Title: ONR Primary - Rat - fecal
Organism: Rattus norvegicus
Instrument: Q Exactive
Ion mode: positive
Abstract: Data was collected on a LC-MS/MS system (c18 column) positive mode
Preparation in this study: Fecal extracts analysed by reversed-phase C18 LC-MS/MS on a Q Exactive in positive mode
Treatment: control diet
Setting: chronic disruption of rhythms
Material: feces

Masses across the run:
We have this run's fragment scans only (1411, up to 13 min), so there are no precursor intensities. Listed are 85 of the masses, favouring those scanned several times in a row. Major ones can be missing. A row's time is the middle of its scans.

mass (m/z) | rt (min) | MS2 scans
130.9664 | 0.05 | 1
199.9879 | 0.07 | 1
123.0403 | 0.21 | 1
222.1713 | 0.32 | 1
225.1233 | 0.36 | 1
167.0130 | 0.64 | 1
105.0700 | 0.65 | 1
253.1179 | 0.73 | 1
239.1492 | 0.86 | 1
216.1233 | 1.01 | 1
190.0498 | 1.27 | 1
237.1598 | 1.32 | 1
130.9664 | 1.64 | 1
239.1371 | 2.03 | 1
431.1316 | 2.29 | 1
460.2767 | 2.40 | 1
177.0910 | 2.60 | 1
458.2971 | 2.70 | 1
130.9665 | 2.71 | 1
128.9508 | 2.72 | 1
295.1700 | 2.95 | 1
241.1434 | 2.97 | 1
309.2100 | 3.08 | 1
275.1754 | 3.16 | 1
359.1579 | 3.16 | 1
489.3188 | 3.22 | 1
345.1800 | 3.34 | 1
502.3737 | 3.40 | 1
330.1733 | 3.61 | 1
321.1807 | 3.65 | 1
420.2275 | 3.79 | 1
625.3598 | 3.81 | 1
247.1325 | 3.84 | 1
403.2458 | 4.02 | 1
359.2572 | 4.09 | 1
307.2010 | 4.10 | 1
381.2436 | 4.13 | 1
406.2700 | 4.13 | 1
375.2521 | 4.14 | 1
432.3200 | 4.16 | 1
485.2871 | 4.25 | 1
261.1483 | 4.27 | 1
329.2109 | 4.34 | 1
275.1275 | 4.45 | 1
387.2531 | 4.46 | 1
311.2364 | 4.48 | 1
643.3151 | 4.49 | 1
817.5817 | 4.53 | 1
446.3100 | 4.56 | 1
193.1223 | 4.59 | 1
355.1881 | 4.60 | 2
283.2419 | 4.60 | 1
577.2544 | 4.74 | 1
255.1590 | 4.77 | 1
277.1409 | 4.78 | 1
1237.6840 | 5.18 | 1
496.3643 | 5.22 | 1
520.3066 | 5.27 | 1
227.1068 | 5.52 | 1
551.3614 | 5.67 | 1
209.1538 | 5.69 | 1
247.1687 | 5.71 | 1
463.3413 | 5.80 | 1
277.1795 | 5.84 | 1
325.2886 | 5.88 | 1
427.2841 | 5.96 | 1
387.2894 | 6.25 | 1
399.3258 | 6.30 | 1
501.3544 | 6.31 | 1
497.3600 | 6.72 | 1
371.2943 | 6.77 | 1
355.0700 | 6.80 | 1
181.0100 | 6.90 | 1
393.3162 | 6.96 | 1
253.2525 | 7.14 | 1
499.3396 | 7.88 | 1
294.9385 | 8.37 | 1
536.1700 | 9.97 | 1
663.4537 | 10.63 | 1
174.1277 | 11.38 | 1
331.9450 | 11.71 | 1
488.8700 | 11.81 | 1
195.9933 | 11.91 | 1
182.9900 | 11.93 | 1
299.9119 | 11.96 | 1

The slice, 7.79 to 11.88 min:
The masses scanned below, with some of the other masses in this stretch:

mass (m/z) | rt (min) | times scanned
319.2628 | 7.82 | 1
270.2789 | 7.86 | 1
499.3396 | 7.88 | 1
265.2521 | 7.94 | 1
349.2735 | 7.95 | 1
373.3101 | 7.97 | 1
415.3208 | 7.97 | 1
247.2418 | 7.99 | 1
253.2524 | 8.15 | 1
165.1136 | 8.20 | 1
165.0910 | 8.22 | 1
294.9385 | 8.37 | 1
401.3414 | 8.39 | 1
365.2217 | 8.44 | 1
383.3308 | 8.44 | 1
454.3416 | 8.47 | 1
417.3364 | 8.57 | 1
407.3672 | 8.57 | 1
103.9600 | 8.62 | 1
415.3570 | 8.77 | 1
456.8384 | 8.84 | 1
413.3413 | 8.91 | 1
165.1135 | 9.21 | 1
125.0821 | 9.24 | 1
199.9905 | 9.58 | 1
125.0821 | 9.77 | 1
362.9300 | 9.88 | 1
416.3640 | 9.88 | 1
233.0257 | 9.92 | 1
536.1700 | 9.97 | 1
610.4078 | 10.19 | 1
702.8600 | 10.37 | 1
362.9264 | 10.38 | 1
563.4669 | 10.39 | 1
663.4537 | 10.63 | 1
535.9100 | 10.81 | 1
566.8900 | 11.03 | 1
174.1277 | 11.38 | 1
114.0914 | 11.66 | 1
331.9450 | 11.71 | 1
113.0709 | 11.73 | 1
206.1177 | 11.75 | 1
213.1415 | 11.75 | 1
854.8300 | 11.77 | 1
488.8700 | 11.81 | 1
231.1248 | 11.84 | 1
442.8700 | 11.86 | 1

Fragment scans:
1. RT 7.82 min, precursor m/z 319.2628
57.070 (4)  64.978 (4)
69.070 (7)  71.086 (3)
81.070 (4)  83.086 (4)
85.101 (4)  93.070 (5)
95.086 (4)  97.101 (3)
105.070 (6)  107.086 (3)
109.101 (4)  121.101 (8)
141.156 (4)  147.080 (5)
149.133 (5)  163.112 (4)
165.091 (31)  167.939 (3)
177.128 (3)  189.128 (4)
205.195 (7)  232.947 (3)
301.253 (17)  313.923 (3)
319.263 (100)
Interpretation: Composition C21H35O2+; not identified further. (p = 0.98).
Annotated peaks:
57.070 C4H9+
69.070 C5H9+
71.086 C5H11+
81.070 C6H9+
83.086 C6H11+
85.101 C6H13+
93.070 C7H9+
95.086 C7H11+
97.101 C7H13+
105.070 C8H9+
107.086 C8H11+
109.101 C8H13+
121.101 C9H13+
147.080 C10H11O+
149.133 C11H17+
163.112 C11H15O+
165.091 C10H13O2+
177.128 C12H17O+
189.128 C13H17O+
205.195 C15H25+
301.253 C21H33O+ (loss of H2O)
319.263 C21H35O2+ precursor

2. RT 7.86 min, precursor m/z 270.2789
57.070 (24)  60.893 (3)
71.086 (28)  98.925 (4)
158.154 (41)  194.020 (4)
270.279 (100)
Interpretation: C17H36NO+; most likely C17H35NO as [M+H]+. No structure assigned. (p = 0.97).
Annotated peaks:
57.070 C4H9+
71.086 C5H11+
158.154 C9H20NO+
270.279 C17H36NO+ precursor
Structure candidates for C17H35NO [M+H]+, most likely first:
N,N-bis(2-ethylhexyl)formamide, CCCCC(CC)CN(C=O)CC(CC)CCCC, p=28%
N,N-dioctylformamide, CCCCCCCCN(C=O)CCCCCCCC, p=6%
N-octylnonanamide, CCCCCCCCNC(=O)CCCCCCCC, p=4%
something else, p=62%

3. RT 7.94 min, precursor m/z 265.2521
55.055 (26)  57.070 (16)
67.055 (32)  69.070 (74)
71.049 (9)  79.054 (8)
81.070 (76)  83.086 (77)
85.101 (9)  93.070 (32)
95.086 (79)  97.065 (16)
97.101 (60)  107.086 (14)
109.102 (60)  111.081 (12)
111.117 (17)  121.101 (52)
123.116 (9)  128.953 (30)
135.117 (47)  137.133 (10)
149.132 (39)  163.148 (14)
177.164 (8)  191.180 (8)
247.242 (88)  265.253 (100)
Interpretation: [M+H-H2O]+ of FA 18:1, C18H34O2; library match, given at the level the spectrum supports.
Annotated peaks:
55.055 C4H7+
57.070 C4H9+
67.055 C5H7+
69.070 C5H9+
71.049 C4H7O+
79.054 C6H7+
81.070 C6H9+
83.086 C6H11+
85.101 C6H13+
93.070 C7H9+
95.086 C7H11+
97.065 C6H9O+
97.101 C7H13+
107.086 C8H11+
109.102 C8H13+
111.081 C7H11O+
111.117 C8H15+
121.101 C9H13+
123.116 C9H15+
135.117 C10H15+
137.133 C10H17+
149.132 C11H17+
163.148 C12H19+
177.164 C13H21+ (loss of C5H12O)
191.180 C14H23+ (loss of C4H10O)
247.242 C18H31+ (loss of H2O)
265.253 C18H33O+ precursor

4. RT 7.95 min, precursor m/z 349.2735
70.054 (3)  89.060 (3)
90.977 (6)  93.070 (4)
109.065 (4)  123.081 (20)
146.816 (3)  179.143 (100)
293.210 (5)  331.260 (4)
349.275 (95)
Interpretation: Composition C22H37O3+; not identified further. (p = 1.00).
Annotated peaks:
93.070 C7H9+
109.065 C7H9O+
123.081 C8H11O+
179.143 C12H19O+
293.210 C18H29O3+ (loss of C4H8)
349.275 C22H37O3+ precursor

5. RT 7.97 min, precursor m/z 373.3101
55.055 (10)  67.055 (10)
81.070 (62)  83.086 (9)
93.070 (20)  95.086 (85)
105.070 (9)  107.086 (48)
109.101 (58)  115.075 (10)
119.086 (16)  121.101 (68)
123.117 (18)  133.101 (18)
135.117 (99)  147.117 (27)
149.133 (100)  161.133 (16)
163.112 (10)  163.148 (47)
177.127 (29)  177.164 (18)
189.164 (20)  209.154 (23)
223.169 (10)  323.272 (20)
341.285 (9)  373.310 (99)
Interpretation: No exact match. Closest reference: Lithocholic acid, CC(CCC(=O)O)C1CCC2C3CCC4CC(O)CCC4(C)C3CCC12C ([M+H-H2O]+ 359.2945), shifted by +14.0157 (+CH2). That gives C25H41O2+. Likely change: one more CH2 (methylated form or homolog). The link is tentative.
Annotated peaks:
67.055 C5H7+
81.070 C6H9+
83.086 C6H11+
93.070 C7H9+
95.086 C7H11+
105.070 C8H9+
107.086 C8H11+
109.101 C8H13+
115.075 C6H11O2+
119.086 C9H11+
121.101 C9H13+
123.117 C9H15+
133.101 C10H13+
135.117 C10H15+
147.117 C11H15+
149.133 C11H17+
161.133 C12H17+
163.112 C11H15O+
163.148 C12H19+
177.127 C12H17O+
177.164 C13H21+
189.164 C14H21+
209.154 C13H21O2+
323.272 C24H35+
373.310 C25H41O2+ precursor

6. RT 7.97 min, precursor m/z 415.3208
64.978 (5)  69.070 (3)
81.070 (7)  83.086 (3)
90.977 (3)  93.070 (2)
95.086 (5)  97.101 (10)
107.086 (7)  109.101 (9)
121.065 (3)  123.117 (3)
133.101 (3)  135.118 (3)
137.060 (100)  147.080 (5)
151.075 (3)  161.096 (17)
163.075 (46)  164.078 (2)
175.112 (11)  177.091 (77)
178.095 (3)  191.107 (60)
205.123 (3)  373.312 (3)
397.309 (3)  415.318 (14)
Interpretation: Composition C27H43O3+; not identified further. (p = 0.99).
Annotated peaks:
81.070 C6H9+
95.086 C7H11+
97.101 C7H13+
107.086 C8H11+
109.101 C8H13+
137.060 C8H9O2+
147.080 C10H11O+
161.096 C11H13O+
163.075 C10H11O2+
175.112 C12H15O+
177.091 C11H13O2+
191.107 C12H15O2+
415.318 C27H43O3+ precursor

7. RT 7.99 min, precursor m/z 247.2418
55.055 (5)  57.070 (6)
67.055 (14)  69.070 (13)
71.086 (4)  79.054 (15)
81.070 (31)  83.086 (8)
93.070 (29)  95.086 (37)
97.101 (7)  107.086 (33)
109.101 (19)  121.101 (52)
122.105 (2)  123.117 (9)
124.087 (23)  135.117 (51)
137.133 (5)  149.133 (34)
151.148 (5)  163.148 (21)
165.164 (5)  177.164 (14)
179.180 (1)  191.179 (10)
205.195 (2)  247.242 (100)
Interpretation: Comes out with scan 3, and together they fit one molecule, C18H34O2, as [M+H-H2O]+ there and [M+H-2H2O]+ here. So this ion is probably C18H31+.
Annotated peaks:
55.055 C4H7+
57.070 C4H9+
67.055 C5H7+
69.070 C5H9+
71.086 C5H11+
79.054 C6H7+
81.070 C6H9+
83.086 C6H11+
93.070 C7H9+
95.086 C7H11+
97.101 C7H13+
107.086 C8H11+
109.101 C8H13+
121.101 C9H13+
123.117 C9H15+
135.117 C10H15+
137.133 C10H17+
149.133 C11H17+ (loss of C7H14)
151.148 C11H19+ (loss of C7H12)
163.148 C12H19+ (loss of C6H12)
165.164 C12H21+ (loss of C6H10)
177.164 C13H21+ (loss of C5H10)
191.179 C14H23+ (loss of C4H8)
205.195 C15H25+ (loss of C3H6)
247.242 C18H31+ precursor

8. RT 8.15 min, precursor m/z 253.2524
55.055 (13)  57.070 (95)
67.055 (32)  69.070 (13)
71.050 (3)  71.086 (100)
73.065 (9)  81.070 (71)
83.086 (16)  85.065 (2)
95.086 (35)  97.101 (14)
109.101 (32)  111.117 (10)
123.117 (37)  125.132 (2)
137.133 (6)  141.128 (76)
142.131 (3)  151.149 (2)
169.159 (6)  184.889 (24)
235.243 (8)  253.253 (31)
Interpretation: Composition C17H33O+; not identified further. (p = 1.00). Likely class: Fatty Acyls.
Annotated peaks:
55.055 C4H7+
57.070 C4H9+
67.055 C5H7+
69.070 C5H9+
71.086 C5H11+
73.065 C4H9O+
81.070 C6H9+
83.086 C6H11+
95.086 C7H11+
97.101 C7H13+
109.101 C8H13+
111.117 C8H15+
123.117 C9H15+
137.133 C10H17+
141.128 C9H17O+
169.159 C11H21O+ (loss of C6H12)
235.243 C17H31+ (loss of H2O)
253.253 C17H33O+ precursor

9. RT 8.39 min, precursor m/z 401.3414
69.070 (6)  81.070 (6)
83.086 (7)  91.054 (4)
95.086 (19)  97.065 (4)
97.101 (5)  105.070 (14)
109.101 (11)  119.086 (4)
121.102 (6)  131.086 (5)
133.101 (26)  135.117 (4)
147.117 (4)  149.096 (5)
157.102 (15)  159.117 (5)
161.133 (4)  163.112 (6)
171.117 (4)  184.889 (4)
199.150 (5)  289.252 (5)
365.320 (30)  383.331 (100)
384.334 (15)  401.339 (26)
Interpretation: Composition C27H45O2+; not identified further. (p = 1.00).
Annotated peaks:
69.070 C5H9+
81.070 C6H9+
83.086 C6H11+
95.086 C7H11+
97.065 C6H9O+
97.101 C7H13+
105.070 C8H9+
109.101 C8H13+
119.086 C9H11+
121.102 C9H13+
131.086 C10H11+
133.101 C10H13+
135.117 C10H15+
147.117 C11H15+
149.096 C10H13O+
157.102 C12H13+
159.117 C12H15+
161.133 C12H17+
163.112 C11H15O+
289.252 C20H33O+
365.320 C27H41+ (loss of 2 H2O)
383.331 C27H43O+ (loss of H2O)
401.339 C27H45O2+ precursor

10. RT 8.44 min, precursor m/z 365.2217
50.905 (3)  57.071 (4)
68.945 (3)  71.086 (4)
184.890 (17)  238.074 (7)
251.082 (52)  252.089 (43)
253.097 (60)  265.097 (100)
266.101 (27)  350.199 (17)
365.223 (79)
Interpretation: C23H29N2O2+; most likely C23H28N2O2 as [M+H]+. No structure assigned. (p = 0.99). Likely class: Anthracenes.
Annotated peaks:
251.082 C15H11N2O2+
252.089 C15H12N2O2+•
253.097 C15H13N2O2+
265.097 C16H13N2O2+
350.199 C22H26N2O2+•
365.223 C23H29N2O2+ precursor
Structure candidates for C23H28N2O2 [M+H]+, most likely first:
1-(methylamino)-4-(octylamino)anthracene-9,10-dione, CCCCCCCCNc1ccc(NC)c2c1C(=O)c1ccccc1C2=O, p=47%
1-(2-ethylhexylamino)-4-(methylamino)anthracene-9,10-dione, CCCCC(CC)CNc1ccc(NC)c2c1C(=O)c1ccccc1C2=O, p=18%
something else, p=35%

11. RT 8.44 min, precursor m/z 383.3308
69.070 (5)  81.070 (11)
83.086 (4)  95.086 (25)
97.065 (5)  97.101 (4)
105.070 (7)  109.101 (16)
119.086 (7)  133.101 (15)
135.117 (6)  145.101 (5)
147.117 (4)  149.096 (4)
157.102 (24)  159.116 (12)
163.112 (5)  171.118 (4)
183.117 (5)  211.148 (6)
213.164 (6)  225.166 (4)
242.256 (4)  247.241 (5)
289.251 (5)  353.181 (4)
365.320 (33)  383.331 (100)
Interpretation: Composition C27H43O+; not identified further. (p = 1.00).
Annotated peaks:
69.070 C5H9+
81.070 C6H9+
83.086 C6H11+
95.086 C7H11+
97.065 C6H9O+
97.101 C7H13+
105.070 C8H9+
109.101 C8H13+
119.086 C9H11+
133.101 C10H13+
135.117 C10H15+
145.101 C11H13+
147.117 C11H15+
149.096 C10H13O+
157.102 C12H13+
159.116 C12H15+
163.112 C11H15O+
183.117 C14H15+
211.148 C16H19+
213.164 C16H21+
247.241 C18H31+
365.320 C27H41+ (loss of H2O)
383.331 C27H43O+ precursor

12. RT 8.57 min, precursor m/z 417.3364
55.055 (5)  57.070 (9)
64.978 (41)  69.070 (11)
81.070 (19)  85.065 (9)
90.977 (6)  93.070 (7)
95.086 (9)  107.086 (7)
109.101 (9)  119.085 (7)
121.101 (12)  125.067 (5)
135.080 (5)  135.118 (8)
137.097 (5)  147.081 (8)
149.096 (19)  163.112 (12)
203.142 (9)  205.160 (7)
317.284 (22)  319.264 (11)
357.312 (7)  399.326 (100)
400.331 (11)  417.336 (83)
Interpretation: Composition C27H45O3+; not identified further. (p = 1.00).
Annotated peaks:
55.055 C4H7+
57.070 C4H9+
69.070 C5H9+
81.070 C6H9+
85.065 C5H9O+
93.070 C7H9+
95.086 C7H11+
107.086 C8H11+
109.101 C8H13+
119.085 C9H11+
121.101 C9H13+
135.080 C9H11O+
135.118 C10H15+
137.097 C9H13O+
147.081 C10H11O+
149.096 C10H13O+
163.112 C11H15O+
203.142 C14H19O+
205.160 C14H21O+
317.284 C22H37O+
319.264 C21H35O2+ (loss of C6H10O)
399.326 C27H43O2+ (loss of H2O)
417.336 C27H45O3+ precursor

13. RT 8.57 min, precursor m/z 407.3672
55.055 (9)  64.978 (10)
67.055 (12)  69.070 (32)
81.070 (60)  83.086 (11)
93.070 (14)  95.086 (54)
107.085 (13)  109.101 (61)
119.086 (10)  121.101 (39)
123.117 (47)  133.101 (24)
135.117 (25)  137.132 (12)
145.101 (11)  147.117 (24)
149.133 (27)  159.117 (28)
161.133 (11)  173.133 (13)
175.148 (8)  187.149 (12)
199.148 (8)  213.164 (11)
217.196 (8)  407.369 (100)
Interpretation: Composition C30H47+; not identified further. (p = 0.97).
Annotated peaks:
55.055 C4H7+
67.055 C5H7+
69.070 C5H9+
81.070 C6H9+
83.086 C6H11+
93.070 C7H9+
95.086 C7H11+
107.085 C8H11+
109.101 C8H13+
119.086 C9H11+
121.101 C9H13+
123.117 C9H15+
133.101 C10H13+
135.117 C10H15+
137.132 C10H17+
145.101 C11H13+
147.117 C11H15+
149.133 C11H17+
159.117 C12H15+
161.133 C12H17+
173.133 C13H17+
175.148 C13H19+
187.149 C14H19+
199.148 C15H19+
213.164 C16H21+
217.196 C16H25+
407.369 C30H47+ precursor

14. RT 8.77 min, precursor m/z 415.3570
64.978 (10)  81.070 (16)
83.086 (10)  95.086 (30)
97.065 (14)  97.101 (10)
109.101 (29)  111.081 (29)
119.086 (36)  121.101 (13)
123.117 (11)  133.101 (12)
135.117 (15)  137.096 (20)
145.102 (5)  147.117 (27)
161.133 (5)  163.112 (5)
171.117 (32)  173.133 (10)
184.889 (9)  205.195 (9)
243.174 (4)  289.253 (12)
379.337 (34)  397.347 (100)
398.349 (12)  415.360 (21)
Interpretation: C28H47O2+; most likely C28H46O2 as [M+H]+. No structure assigned. (p = 0.87).
Annotated peaks:
81.070 C6H9+
83.086 C6H11+
95.086 C7H11+
97.065 C6H9O+
97.101 C7H13+
109.101 C8H13+
111.081 C7H11O+
119.086 C9H11+
121.101 C9H13+
123.117 C9H15+
133.101 C10H13+
135.117 C10H15+
137.096 C9H13O+
145.102 C11H13+
147.117 C11H15+
161.133 C12H17+
163.112 C11H15O+
171.117 C13H15+
173.133 C13H17+
205.195 C15H25+
243.174 C17H23O+
289.253 C20H33O+
379.337 C28H43+ (loss of 2 H2O)
397.347 C28H45O+ (loss of H2O)
415.360 C28H47O2+ precursor

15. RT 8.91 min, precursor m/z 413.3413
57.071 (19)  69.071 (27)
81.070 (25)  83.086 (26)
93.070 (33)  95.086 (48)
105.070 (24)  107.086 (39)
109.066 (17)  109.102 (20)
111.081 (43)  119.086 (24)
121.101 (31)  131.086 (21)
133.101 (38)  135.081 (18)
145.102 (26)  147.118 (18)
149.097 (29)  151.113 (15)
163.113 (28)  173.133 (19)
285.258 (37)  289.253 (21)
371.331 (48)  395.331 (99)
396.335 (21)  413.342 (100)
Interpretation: Composition C28H45O2+; not identified further. (p = 1.00). Likely class: Steroids and steroid derivatives.
Annotated peaks:
57.071 C4H9+
69.071 C5H9+
81.070 C6H9+
83.086 C6H11+
93.070 C7H9+
95.086 C7H11+
105.070 C8H9+
107.086 C8H11+
109.066 C7H9O+
109.102 C8H13+
111.081 C7H11O+
119.086 C9H11+
121.101 C9H13+
131.086 C10H11+
133.101 C10H13+
135.081 C9H11O+
145.102 C11H13+
147.118 C11H15+
149.097 C10H13O+
151.113 C10H15O+
163.113 C11H15O+
173.133 C13H17+
285.258 C21H33+
289.253 C20H33O+
371.331 C26H43O+ (loss of C2H2O)
395.331 C28H43O+ (loss of H2O)
413.342 C28H45O2+ precursor

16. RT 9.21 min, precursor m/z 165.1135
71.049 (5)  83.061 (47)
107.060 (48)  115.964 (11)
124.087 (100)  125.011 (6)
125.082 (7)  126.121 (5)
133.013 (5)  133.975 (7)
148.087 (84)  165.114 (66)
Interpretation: Composition C8H13N4+; not identified further. (p = 1.00).
Annotated peaks:
83.061 C4H7N2+ (loss of C4H6N2)
107.060 C6H7N2+ (loss of C2H6N2)
124.087 C6H10N3+ (loss of C2H3N)
125.082 C5H9N4+ (loss of C3H4)
148.087 C8H10N3+ (loss of NH3)
165.114 C8H13N4+ precursor

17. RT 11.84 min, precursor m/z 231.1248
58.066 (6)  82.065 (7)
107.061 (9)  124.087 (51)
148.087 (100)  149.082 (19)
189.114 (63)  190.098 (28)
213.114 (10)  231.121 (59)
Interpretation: C12H15N4O+; most likely C12H14N4O as [M+H]+. No structure assigned. (p = 0.94).
Annotated peaks:
58.066 C3H8N+
82.065 C5H8N+
107.061 C6H7N2+
124.087 C6H10N3+
148.087 C8H10N3+ (loss of C4H5NO)
149.082 C7H9N4+ (loss of C5H6O)
189.114 C10H13N4+ (loss of C2H2O)
190.098 C10H12N3O+ (loss of C2H3N)
213.114 C12H13N4+ (loss of H2O)

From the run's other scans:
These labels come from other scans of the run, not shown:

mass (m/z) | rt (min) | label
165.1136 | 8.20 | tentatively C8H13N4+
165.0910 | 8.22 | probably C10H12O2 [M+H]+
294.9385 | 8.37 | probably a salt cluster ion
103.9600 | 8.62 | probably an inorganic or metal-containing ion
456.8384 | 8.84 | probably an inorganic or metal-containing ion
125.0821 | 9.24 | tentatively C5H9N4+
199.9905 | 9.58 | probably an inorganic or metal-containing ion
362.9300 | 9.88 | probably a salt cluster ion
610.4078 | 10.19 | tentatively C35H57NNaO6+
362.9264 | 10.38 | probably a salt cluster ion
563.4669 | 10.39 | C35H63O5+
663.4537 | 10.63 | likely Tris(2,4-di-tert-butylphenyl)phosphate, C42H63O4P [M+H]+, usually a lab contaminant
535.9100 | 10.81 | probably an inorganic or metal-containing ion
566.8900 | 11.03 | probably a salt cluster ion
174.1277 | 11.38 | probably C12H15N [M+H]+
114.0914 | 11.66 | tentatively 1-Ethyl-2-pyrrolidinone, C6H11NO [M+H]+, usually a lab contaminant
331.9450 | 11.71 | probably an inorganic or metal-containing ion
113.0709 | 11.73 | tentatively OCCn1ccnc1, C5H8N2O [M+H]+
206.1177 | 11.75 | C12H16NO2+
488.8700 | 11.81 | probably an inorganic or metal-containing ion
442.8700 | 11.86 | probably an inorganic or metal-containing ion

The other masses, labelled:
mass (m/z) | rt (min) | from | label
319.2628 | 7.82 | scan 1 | C21H35O2+
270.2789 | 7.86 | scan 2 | probably C17H35NO [M+H]+
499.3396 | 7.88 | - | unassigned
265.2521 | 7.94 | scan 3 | putatively FA 18:1, C18H34O2 [M+H-H2O]+
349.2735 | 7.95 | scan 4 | C22H37O3+
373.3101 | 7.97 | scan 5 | C25H41O2+
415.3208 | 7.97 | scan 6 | C27H43O3+
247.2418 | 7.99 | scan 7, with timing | probably [M+H-2H2O]+ of the molecule that gives 265.2521 (putatively FA 18:1)
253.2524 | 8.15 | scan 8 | C17H33O+
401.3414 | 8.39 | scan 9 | C27H45O2+
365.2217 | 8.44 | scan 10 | probably C23H28N2O2 [M+H]+
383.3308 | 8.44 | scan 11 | C27H43O+
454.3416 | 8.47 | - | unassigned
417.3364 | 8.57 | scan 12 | C27H45O3+
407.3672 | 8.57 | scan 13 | C30H47+
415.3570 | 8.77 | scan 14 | probably C28H46O2 [M+H]+
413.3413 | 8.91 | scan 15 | C28H45O2+
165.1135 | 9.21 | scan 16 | C8H13N4+
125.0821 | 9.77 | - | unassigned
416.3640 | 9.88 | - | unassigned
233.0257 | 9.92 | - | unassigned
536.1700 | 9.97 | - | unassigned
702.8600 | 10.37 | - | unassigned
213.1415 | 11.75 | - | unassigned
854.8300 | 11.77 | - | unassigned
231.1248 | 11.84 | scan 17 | probably C12H14N4O [M+H]+

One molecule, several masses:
- At 7.94 min, 2 masses probably come from one molecule, putatively FA 18:1 (C18H34O2): 265.2521 [M+H-H2O]+ and 247.2418 [M+H-2H2O]+.